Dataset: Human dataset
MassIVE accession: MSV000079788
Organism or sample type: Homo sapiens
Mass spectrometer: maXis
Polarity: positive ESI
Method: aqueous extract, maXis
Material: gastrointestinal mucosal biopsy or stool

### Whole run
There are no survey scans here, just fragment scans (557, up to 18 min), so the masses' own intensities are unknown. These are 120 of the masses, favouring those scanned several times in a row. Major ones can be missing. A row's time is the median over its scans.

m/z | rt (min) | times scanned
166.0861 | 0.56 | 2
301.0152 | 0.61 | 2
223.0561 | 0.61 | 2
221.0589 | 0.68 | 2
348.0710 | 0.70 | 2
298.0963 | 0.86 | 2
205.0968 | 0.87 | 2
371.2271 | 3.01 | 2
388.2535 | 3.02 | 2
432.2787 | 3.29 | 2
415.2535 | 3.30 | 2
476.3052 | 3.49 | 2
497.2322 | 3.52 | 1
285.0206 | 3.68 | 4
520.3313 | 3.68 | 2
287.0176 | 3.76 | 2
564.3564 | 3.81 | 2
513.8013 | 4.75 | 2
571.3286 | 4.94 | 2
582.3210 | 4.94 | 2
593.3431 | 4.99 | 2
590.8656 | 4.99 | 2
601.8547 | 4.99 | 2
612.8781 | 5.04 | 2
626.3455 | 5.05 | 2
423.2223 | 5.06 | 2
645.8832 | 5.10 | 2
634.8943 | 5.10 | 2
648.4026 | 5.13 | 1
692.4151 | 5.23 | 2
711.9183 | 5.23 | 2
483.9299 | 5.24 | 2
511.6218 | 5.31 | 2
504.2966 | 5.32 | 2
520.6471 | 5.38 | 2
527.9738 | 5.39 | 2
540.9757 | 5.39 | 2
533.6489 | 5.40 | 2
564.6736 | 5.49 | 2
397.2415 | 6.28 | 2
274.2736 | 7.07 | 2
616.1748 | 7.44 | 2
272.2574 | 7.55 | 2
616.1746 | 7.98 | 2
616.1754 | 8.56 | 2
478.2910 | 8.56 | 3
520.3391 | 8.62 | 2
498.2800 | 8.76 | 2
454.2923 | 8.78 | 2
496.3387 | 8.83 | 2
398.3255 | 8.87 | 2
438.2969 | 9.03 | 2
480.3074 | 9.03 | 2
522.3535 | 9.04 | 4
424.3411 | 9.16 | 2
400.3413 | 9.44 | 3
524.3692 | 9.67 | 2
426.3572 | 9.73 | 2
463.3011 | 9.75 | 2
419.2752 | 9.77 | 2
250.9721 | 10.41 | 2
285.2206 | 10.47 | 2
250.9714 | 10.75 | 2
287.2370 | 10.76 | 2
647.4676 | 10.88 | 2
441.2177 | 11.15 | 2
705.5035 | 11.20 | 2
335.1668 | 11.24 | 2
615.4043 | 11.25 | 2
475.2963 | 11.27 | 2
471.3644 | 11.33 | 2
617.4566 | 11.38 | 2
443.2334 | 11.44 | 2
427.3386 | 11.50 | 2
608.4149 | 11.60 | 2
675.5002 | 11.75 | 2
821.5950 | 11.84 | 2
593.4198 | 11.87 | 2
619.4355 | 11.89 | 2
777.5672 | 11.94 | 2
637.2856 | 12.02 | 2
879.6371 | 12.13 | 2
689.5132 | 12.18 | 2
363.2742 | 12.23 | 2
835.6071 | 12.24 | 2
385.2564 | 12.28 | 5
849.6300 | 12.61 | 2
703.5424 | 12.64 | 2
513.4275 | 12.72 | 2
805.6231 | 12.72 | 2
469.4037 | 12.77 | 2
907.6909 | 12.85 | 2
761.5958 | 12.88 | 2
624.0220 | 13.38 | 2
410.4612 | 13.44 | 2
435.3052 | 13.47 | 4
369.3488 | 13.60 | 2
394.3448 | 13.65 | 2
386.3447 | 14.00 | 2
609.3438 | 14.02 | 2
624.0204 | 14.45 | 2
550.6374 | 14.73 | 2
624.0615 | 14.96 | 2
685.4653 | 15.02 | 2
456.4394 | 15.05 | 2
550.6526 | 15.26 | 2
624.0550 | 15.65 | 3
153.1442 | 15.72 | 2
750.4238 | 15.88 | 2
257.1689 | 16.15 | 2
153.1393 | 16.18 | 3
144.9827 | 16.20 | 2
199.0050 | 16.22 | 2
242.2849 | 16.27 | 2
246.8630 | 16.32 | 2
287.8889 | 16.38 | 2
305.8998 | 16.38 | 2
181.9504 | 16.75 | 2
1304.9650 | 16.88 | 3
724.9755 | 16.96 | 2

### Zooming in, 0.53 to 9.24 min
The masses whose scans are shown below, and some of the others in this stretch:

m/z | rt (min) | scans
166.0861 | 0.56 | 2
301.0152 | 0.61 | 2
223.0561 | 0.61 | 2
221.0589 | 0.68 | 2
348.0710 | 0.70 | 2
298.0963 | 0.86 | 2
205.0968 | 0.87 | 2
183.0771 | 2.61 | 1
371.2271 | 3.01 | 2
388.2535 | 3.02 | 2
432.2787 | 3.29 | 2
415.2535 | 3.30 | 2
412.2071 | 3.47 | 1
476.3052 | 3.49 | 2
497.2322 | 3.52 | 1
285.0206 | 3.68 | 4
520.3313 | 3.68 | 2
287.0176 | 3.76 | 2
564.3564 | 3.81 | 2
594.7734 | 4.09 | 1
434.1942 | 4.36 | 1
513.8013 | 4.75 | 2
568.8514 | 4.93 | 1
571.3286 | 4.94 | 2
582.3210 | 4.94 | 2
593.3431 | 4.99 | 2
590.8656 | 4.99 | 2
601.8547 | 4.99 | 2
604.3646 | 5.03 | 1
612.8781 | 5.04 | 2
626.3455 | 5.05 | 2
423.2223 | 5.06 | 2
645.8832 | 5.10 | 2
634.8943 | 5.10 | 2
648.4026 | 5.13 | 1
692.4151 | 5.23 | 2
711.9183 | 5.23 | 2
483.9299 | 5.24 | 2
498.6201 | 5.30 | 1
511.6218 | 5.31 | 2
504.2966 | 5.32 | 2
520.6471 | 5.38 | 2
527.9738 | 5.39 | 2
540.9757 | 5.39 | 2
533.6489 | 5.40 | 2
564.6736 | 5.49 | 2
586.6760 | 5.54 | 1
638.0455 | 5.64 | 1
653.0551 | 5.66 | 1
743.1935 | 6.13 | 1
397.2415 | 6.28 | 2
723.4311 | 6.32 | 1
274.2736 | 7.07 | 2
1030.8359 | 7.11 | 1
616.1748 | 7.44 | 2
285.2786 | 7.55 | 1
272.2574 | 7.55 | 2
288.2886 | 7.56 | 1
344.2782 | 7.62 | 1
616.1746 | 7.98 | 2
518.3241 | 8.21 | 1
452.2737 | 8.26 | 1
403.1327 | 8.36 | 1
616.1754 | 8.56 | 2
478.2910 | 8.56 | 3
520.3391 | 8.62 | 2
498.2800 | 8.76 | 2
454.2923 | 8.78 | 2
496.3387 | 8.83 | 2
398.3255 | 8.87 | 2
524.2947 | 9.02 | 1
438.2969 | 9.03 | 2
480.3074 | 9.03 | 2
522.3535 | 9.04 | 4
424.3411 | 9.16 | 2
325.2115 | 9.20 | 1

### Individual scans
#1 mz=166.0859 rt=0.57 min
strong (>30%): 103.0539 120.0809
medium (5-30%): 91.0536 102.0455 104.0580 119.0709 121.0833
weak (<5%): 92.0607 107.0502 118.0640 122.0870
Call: Formula C9H11NO2, ion [M+H]+. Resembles Phenylalanine (c1cccc(CC(N)C(=O)O)c1) but not peak for peak; possibly an isomer.

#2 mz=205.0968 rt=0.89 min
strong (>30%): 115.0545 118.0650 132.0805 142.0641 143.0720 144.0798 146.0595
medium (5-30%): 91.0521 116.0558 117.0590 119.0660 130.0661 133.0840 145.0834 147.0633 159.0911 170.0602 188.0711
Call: Putatively Tryptophan (C11H12N2O2, [M+H]+): NC(Cc1c[nH]c2ccccc12)C(=O)O. Belongs to Organoheterocyclic compounds > Indoles and derivatives.

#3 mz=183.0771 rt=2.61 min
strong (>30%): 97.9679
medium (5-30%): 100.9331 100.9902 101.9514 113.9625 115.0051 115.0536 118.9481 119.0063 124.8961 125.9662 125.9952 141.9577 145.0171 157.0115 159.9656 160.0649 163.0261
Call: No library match. No confident formula. Small ions: 115.0536 C9H7+.

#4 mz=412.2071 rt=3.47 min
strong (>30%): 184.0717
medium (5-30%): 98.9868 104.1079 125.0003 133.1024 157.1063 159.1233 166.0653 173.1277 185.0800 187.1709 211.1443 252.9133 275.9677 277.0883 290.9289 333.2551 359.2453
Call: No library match. No confident formula. Small ions: 104.1079 C5H14NO+.

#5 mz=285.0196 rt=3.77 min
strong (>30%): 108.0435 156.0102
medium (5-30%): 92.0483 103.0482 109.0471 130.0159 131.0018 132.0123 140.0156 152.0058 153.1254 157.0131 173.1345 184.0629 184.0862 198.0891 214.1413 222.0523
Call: [M+H]+ of C10H9ClN4O2S; best candidate, uncertain: Sulfachloropyridazine, Nc1ccc(S(=O)(=O)Nc2ccc(Cl)nn2)cc1. Class: Benzene and substituted derivatives.
Possible structures for C10H9ClN4O2S [M+H]+ (probability): Sulfachloropyridazine, Nc1ccc(S(=O)(=O)Nc2ccc(Cl)nn2)cc1: 61%; Sulfaclozine, Nc1ccc(S(=O)(=O)Nc2cncc(Cl)n2)cc1: 5%; other: 34%

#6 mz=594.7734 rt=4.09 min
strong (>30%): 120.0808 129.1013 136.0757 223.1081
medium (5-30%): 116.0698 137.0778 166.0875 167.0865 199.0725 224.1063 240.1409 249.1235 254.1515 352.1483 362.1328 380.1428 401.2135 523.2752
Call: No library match. No confident formula. Small ions: 120.0808 C8H10N+, 116.0698 C5H10NO2+.

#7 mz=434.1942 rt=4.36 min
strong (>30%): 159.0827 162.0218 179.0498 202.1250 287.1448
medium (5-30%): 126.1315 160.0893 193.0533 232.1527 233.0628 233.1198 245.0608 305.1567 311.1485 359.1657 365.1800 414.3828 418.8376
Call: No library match. No confident formula.

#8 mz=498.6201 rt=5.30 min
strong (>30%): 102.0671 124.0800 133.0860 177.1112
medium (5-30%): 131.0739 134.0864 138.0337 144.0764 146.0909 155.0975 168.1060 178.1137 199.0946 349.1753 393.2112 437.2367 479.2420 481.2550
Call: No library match. No confident formula. Small ions: 146.0909 C5H12N3O2+.

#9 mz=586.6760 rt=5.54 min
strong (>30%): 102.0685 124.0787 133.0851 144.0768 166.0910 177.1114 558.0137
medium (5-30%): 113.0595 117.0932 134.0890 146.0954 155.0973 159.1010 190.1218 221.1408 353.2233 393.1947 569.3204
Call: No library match. No confident formula.

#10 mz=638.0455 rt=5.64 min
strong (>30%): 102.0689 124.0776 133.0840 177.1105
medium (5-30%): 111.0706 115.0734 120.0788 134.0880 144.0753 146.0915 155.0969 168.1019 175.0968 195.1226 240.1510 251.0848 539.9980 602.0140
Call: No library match. No confident formula. Small ions: 144.0753 C5H10N3O2+.

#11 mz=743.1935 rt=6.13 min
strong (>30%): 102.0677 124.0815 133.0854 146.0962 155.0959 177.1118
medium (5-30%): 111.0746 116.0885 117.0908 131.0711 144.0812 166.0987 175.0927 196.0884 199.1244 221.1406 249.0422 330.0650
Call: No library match. No confident formula. Small ions: 146.0962 C10H12N+, 144.0812 C10H10N+.

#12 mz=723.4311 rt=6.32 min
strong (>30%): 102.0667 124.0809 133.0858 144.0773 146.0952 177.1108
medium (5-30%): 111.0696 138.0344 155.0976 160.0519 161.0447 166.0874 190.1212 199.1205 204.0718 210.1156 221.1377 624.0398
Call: Ion formula probably C32H67O17+. A better scan would help confirm this.

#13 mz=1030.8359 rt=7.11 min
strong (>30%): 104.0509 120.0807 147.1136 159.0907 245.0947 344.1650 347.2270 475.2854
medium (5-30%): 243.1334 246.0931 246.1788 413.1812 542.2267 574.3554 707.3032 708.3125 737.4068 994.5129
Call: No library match. No confident formula. Small ions: 120.0807 C8H10N+.

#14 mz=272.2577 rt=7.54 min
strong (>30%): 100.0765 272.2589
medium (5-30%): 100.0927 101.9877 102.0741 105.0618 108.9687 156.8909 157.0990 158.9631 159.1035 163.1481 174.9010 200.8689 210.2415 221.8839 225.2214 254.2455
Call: Composition C16H34NO2+; not identified further.

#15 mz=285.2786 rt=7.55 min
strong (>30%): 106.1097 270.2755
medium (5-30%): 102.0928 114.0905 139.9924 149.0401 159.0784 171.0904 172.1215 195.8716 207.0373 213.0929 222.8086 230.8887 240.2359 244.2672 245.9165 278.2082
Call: Ion formula probably C18H37O2+. Some main peaks are unassigned, so the spectrum may be mixed.

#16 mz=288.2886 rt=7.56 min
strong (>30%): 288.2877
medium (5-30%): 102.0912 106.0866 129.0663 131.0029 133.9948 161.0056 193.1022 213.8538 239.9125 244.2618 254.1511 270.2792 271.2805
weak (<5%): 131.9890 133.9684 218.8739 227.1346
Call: Composition C17H38NO2+; not identified further.

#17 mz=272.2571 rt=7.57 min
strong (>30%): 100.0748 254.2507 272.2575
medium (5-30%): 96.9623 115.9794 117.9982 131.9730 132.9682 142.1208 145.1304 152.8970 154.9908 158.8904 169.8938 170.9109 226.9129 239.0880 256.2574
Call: Composition C16H34NO2+; not identified further. Some main peaks are unassigned, so the spectrum may be mixed.

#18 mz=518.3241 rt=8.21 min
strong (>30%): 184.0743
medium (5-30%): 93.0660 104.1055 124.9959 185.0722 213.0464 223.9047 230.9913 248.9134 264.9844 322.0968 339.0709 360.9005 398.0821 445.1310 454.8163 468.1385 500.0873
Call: lysophosphatidylcholine; LPC 18:3; C26H48NO7P; [M+H]+.

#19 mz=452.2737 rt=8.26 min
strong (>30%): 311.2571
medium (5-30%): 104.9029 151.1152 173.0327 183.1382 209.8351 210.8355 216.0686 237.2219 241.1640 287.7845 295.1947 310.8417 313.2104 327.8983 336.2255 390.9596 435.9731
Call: lysophosphatidylethanolamine; LPE 16:1; C21H42NO7P; [M+H]+. Double-bond position and branching are not determined.

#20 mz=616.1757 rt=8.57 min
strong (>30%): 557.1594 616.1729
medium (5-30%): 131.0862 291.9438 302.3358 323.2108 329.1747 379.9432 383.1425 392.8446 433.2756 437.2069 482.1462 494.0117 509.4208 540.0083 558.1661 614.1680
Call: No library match. No confident formula. Small ions: 131.0862 C10H11+.

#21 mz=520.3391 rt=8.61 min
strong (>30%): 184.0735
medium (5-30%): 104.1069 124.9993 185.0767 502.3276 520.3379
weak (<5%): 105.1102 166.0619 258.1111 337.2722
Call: lysophosphatidylcholine; LPC 18:2; C26H50NO7P; [M+H]+.

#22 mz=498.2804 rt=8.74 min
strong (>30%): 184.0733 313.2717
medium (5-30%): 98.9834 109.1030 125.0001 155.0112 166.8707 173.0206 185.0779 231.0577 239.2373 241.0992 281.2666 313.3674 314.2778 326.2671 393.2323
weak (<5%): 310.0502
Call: Probably LPS 16:0, C22H44NO9P, as [M+H]+.

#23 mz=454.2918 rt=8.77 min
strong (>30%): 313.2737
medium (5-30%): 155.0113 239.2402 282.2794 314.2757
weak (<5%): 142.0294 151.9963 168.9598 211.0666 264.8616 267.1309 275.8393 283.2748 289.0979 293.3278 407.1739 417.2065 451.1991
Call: Level 3: LPE 16:0 | C21H44NO7P | [M+H]+.

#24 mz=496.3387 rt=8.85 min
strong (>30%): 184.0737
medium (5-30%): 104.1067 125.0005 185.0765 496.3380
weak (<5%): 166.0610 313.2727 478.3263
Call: [M+H]+ of LPC 16:0, C24H50NO7P (rule-based lipid annotation).

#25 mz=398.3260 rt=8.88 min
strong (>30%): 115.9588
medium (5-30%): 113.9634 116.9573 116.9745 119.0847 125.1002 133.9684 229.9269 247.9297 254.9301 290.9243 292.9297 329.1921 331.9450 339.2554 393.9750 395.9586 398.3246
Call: Ion formula probably C23H44NO4+. A better scan would help confirm this. Some main peaks are unassigned, so the spectrum may be mixed.

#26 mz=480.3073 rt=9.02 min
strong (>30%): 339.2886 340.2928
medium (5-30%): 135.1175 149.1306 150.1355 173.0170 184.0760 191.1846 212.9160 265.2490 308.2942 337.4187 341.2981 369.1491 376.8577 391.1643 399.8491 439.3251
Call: Composition C23H47NO7P+; not identified further. Class: Glycerophospholipids.

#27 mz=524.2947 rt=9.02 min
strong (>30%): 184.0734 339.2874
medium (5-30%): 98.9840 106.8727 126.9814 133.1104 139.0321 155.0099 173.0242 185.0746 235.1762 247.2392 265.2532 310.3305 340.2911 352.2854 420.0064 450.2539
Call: Probably LPS 18:1, C24H46NO9P, as [M+H]+.

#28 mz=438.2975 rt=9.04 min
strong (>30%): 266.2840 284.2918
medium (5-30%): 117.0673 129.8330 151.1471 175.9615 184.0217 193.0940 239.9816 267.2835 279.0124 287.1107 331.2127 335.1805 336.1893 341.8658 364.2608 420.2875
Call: Tentatively the lipid LPE O-16:1 (C21H44NO6P, [M+H]+).

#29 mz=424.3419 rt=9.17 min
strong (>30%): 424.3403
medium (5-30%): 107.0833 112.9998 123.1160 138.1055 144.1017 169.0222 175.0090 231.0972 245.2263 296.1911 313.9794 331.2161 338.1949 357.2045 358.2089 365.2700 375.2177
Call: Ion formula probably C25H46NO4+.

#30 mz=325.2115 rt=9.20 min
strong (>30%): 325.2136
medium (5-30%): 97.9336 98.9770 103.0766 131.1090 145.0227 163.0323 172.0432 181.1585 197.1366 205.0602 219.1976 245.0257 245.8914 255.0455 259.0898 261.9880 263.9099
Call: Ion formula probably C20H30NaO2+. Another ion of the same compound would help confirm this. Some main peaks are unassigned, so the spectrum may be mixed.

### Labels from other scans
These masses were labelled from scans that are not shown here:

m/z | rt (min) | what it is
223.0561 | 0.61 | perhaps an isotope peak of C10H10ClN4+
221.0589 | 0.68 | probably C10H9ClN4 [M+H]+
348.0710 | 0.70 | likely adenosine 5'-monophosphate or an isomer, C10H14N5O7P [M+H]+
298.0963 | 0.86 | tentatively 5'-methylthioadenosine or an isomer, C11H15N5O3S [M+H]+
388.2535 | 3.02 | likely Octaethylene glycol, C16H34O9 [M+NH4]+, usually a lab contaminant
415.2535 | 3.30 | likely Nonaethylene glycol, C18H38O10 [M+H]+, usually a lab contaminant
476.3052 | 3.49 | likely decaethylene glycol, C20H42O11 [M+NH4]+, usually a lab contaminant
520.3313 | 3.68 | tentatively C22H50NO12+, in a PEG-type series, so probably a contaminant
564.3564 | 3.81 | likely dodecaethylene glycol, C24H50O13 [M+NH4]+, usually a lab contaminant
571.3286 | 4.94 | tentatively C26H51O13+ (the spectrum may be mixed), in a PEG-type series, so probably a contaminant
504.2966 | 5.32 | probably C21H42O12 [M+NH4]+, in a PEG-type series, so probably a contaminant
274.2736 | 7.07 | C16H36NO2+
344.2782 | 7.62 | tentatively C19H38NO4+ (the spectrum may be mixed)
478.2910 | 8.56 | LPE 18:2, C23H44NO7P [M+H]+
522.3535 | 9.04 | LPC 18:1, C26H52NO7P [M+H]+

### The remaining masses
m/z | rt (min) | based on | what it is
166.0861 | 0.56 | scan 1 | tentatively Phenylalanine or an isomer, C9H11NO2 [M+H]+
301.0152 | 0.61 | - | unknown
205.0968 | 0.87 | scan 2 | putatively Tryptophan, C11H12N2O2 [M+H]+
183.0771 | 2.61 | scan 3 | unknown
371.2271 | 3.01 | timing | probably [M+H]+ of the molecule that gives 388.2535 (likely Octaethylene glycol), usually a lab contaminant
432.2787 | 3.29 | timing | probably [M+NH4]+ of the molecule that gives 415.2535 (likely Nonaethylene glycol), usually a lab contaminant
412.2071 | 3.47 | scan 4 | unknown
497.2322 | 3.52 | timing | probably [M+K]+ of the molecule that gives 476.3052 (likely decaethylene glycol), usually a lab contaminant
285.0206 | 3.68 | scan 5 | tentatively Sulfachloropyridazine, C10H9ClN4O2S [M+H]+, often an added standard
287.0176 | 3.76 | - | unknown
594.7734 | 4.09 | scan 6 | unknown
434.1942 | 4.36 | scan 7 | unknown
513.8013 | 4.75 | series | likely a PEG-type polymer or detergent, one of a series with steps of C2H4O
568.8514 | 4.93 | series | likely a PEG-type polymer or detergent, one of a series with steps of C2H4O
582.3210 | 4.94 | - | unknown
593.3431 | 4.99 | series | likely a PEG-type polymer or detergent, one of a series with steps of C2H4O
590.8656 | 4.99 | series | likely a PEG-type polymer or detergent, one of a series with steps of C2H4O
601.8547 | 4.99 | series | likely a PEG-type polymer or detergent, one of a series with steps of C2H4O
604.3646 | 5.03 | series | likely a PEG-type polymer or detergent, one of a series with steps of C2H4O
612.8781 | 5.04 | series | likely a PEG-type polymer or detergent, one of a series with steps of C2H4O
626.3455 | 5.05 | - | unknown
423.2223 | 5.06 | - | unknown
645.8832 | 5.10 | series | likely a PEG-type polymer or detergent, one of a series with steps of C2H4O
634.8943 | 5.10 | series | likely a PEG-type polymer or detergent, one of a series with steps of C2H4O
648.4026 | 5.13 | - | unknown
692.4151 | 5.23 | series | likely a PEG-type polymer or detergent, one of a series with steps of C2H4O
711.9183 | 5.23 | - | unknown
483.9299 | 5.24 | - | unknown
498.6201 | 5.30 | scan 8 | unknown
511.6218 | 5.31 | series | likely a PEG-type polymer or detergent, one of a series with steps of C2H4O
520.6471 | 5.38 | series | likely a PEG-type polymer or detergent, one of a series with steps of C2H4O
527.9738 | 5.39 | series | likely a PEG-type polymer or detergent, one of a series with steps of C2H4O
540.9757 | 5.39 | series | likely a PEG-type polymer or detergent, one of a series with steps of C2H4O
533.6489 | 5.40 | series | likely a PEG-type polymer or detergent, one of a series with steps of C2H4O
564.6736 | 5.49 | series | likely a PEG-type polymer or detergent, one of a series with steps of C2H4O
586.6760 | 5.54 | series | likely a PEG-type polymer or detergent, one of a series with steps of C2H4O
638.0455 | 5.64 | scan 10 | unknown
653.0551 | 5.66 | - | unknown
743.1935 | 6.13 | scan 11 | unknown
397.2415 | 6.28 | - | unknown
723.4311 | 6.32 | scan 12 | tentatively C32H67O17+
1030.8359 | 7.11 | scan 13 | unknown
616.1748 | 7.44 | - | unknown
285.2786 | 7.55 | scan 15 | tentatively C18H37O2+ (the spectrum may be mixed)
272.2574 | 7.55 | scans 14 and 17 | probably C16H34NO2+
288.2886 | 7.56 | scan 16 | probably C17H38NO2+
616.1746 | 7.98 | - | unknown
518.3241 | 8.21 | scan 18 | LPC 18:3, C26H48NO7P [M+H]+
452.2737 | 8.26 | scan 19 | LPE 16:1, C21H42NO7P [M+H]+
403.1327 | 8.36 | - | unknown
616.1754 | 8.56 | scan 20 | unknown
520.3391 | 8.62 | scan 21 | LPC 18:2, C26H50NO7P [M+H]+
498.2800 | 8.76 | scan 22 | likely LPS 16:0, C22H44NO9P [M+H]+
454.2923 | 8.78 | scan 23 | LPE 16:0, C21H44NO7P [M+H]+
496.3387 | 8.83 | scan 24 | LPC 16:0, C24H50NO7P [M+H]+
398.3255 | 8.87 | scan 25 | tentatively C23H44NO4+ (the spectrum may be mixed)
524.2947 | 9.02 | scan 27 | likely LPS 18:1, C24H46NO9P [M+H]+
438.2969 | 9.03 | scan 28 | tentatively LPE O-16:1, C21H44NO6P [M+H]+
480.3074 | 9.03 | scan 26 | C23H47NO7P+
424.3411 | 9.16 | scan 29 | tentatively C25H46NO4+
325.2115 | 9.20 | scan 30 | tentatively C20H30NaO2+ (the spectrum may be mixed)

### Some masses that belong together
- At 3.02 min, 2 masses probably come from one molecule, likely Octaethylene glycol (C16H34O9), usually a lab contaminant: 388.2535 [M+NH4]+ and 371.2271 [M+H]+.
- At 3.30 min, 2 masses probably come from one molecule, likely Nonaethylene glycol (C18H38O10), usually a lab contaminant: 415.2535 [M+H]+ and 432.2787 [M+NH4]+.
- At 3.49 min, 2 masses probably come from one molecule, likely decaethylene glycol (C20H42O11), usually a lab contaminant: 476.3052 [M+NH4]+ and 497.2322 [M+K]+.